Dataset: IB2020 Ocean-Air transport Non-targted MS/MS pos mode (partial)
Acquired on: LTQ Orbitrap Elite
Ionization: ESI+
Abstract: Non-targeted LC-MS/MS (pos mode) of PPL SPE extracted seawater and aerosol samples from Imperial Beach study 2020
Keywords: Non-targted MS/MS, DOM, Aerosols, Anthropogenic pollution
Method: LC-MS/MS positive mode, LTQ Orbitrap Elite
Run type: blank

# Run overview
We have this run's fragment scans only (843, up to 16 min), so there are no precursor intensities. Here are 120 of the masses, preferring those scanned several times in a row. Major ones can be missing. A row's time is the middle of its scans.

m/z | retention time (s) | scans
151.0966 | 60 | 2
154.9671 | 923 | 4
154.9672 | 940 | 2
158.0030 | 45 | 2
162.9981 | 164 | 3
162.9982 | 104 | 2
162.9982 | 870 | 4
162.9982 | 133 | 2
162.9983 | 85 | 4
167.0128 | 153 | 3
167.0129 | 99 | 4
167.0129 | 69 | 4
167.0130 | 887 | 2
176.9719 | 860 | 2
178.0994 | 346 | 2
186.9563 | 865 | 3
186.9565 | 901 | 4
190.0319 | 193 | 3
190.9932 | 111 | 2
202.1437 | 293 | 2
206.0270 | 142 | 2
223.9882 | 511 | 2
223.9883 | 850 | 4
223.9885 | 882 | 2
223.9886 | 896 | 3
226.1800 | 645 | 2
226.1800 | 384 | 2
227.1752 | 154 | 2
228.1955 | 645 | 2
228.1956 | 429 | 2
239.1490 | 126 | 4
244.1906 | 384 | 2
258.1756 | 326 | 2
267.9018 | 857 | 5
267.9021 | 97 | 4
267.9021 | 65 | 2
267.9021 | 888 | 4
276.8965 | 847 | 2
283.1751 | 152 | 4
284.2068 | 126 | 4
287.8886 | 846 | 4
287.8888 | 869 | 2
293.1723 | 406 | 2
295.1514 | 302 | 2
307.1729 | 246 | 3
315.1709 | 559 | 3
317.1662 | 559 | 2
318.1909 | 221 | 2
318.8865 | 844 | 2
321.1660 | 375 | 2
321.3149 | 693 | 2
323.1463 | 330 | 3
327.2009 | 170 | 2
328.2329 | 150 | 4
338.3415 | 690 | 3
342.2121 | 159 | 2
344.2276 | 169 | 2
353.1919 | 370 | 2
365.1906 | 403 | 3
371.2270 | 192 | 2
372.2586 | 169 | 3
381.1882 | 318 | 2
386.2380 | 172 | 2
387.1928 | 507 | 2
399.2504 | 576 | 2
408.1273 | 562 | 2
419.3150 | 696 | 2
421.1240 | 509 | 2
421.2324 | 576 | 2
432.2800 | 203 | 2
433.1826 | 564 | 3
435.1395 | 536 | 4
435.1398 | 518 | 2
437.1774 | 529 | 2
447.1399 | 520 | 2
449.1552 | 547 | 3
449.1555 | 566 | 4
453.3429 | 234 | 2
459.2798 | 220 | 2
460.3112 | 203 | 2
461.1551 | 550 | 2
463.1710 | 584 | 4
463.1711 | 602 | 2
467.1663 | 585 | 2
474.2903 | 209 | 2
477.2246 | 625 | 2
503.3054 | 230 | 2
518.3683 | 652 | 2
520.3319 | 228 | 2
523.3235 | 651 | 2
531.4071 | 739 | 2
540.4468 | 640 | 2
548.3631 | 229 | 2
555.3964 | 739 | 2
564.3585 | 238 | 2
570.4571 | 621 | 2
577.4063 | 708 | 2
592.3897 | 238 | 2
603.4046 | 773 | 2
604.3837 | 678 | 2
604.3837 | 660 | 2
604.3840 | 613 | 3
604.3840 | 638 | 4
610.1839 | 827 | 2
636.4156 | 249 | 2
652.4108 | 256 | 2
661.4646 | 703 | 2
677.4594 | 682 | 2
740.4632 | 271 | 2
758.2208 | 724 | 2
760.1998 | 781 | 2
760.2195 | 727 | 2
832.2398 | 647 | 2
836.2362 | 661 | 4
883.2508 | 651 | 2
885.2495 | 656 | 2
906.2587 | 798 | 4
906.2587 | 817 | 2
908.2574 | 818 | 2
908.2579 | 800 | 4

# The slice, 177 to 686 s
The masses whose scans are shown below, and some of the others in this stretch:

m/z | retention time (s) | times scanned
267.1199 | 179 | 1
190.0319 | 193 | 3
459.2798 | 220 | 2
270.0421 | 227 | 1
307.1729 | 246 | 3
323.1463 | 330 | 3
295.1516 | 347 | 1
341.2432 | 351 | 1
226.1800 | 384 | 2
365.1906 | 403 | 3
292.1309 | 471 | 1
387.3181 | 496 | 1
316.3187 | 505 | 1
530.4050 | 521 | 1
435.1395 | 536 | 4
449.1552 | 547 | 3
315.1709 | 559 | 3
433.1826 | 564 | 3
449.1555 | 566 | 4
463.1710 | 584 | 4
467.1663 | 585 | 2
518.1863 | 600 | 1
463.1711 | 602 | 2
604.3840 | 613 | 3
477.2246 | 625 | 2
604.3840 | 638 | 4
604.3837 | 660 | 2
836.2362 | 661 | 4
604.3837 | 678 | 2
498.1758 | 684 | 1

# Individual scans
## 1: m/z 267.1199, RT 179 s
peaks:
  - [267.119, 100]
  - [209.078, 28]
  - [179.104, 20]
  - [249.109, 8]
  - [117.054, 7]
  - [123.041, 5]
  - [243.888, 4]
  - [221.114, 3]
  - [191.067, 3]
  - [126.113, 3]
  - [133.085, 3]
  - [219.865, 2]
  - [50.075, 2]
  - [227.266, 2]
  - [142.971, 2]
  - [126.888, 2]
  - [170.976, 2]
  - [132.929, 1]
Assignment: Likely formula C12H20O5 ([M+Na]+, ion C12H20NaO5+). (p = 0.86).
Peaks:
- 267.119 C12H20NaO5+ precursor
- 249.109 C12H18NaO4+ (H2O lost)
- 221.114 C11H18NaO3+ (CH2O2 lost)
- 209.078 C9H14NaO4+ (C3H6O lost)
- 191.067 C9H12NaO3+ (C3H8O2 lost)
- 179.104 C9H16NaO2+ (C3H4O3 lost)
- 133.085 C6H13O3+
- 123.041 C5H8NaO2+
- 117.054 C5H9O3+

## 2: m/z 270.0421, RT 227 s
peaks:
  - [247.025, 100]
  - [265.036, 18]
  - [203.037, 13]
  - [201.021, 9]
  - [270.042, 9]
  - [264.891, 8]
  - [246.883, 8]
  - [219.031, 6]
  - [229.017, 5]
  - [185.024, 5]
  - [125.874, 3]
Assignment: Reads as iron adduct ion (FeC10H16NO4+). (p = 0.66)

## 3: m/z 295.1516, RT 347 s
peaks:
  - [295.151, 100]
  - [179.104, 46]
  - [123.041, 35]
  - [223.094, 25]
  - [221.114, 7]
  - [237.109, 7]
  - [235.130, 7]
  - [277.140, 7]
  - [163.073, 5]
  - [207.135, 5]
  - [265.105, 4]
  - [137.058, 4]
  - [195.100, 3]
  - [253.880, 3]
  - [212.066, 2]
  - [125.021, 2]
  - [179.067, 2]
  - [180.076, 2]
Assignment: Ion formula probably C14H24NaO5+. (p = 0.68).
Peaks:
- 295.151 C14H24NaO5+ precursor
- 277.140 C14H22NaO4+ (H2O lost)
- 237.109 C11H18NaO4+ (C3H6O lost)
- 235.130 C12H20NaO3+ (C2H4O2 lost)
- 223.094 C10H16NaO4+ (C4H8O lost)
- 221.114 C11H18NaO3+ (C3H6O2 lost)
- 207.135 C11H20NaO2+ (C3H4O3 lost)
- 179.104 C9H16NaO2+
- 163.073 C8H12NaO2+
- 137.058 C6H10NaO2+
- 125.021 C4H6NaO3+
- 123.041 C5H8NaO2+

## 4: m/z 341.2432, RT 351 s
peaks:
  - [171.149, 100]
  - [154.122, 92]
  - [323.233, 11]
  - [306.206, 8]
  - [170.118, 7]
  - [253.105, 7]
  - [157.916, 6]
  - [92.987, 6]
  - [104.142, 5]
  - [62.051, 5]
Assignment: Likely formula C18H32N2O4 ([M+H]+, ion C18H33N2O4+). (p = 0.86).
Peaks:
- 306.206 C18H28NO3+ (H2O + NH3 lost)
- 171.149 C9H19N2O+
- 170.118 C9H16NO2+
- 154.122 C9H16NO+

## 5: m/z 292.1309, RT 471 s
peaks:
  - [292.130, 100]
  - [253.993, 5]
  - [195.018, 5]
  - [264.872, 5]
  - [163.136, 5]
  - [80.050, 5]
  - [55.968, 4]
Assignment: The ion is C17H19NNaO2+. This ion alone may not settle the call.

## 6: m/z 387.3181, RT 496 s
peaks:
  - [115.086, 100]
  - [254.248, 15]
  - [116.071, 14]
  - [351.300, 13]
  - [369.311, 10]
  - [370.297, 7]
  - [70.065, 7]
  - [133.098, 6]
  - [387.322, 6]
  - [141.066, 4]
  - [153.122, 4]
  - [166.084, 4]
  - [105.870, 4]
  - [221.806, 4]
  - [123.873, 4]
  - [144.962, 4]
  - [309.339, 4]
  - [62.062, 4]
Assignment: Formula: undetermined. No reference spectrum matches.

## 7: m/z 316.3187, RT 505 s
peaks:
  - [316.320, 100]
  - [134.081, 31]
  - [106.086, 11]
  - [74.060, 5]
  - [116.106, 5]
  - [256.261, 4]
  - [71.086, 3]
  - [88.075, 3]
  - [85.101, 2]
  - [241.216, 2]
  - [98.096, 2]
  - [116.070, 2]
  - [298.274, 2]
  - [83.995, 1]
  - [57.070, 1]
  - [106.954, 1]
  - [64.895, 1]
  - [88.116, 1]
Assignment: Formula: undetermined. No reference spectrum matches.

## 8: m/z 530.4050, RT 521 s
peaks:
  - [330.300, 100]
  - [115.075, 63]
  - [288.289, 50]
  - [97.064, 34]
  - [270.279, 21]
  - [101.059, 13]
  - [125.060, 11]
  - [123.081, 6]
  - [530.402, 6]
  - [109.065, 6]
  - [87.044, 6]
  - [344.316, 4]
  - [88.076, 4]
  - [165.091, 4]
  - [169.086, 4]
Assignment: Ion formula probably C29H56NO7+. (p = 0.81).
Peaks:
- 530.402 C29H56NO7+ precursor
- 330.300 C19H40NO3+
- 288.289 C17H38NO2+
- 270.279 C17H36NO+
- 169.086 C9H13O3+
- 165.091 C10H13O2+
- 125.060 C7H9O2+
- 123.081 C8H11O+
- 115.075 C6H11O2+
- 109.065 C7H9O+
- 101.059 C5H9O2+
- 97.064 C6H9O+
- 88.076 C4H10NO+
- 87.044 C4H7O2+

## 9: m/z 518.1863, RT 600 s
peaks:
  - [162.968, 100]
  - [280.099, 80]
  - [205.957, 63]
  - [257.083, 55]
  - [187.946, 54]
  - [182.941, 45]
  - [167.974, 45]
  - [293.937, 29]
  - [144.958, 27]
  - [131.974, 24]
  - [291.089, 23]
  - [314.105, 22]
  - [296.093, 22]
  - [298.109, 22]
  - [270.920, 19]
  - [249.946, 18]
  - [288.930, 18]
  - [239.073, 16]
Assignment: Reads as iron adduct ion (FeC16H38N4O11+). (p = 0.74)

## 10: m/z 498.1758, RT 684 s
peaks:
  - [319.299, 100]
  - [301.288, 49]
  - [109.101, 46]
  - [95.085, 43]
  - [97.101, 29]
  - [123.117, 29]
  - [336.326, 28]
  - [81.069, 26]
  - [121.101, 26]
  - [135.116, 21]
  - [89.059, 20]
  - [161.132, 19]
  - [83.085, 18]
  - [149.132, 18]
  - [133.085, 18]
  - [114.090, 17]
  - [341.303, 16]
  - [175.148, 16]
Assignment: Formula: undetermined. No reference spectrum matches.

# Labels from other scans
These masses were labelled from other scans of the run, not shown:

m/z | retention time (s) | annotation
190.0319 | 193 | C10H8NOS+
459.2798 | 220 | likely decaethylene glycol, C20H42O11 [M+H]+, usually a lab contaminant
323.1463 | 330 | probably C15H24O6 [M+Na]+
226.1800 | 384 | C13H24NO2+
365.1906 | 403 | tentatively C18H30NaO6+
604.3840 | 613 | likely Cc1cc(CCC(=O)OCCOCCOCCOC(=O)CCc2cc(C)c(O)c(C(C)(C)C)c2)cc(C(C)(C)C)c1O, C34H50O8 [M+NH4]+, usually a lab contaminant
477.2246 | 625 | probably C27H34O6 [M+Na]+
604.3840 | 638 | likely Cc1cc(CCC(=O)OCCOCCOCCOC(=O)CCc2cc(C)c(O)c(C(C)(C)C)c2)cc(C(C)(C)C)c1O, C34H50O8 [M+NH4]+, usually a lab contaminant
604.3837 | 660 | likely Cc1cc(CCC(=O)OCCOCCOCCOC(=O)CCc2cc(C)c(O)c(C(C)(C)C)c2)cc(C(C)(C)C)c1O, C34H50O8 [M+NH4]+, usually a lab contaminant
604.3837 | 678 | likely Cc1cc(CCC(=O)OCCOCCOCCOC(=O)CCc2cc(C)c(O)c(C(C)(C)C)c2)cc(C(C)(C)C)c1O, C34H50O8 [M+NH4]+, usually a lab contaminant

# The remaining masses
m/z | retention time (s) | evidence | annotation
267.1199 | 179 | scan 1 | probably C12H20O5 [M+Na]+
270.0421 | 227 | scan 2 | probably an iron adduct ion
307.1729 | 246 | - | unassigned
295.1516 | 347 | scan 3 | tentatively C14H24NaO5+
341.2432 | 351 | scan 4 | probably C18H32N2O4 [M+H]+
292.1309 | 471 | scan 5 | probably C17H19NNaO2+
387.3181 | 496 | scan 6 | unassigned
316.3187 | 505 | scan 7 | unassigned
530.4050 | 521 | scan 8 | tentatively C29H56NO7+
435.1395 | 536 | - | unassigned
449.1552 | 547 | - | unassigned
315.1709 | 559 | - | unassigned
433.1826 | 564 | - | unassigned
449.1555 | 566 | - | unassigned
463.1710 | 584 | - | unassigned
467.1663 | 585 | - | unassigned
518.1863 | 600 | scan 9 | probably an iron adduct ion
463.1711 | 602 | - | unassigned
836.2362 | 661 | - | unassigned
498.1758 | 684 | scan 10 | unassigned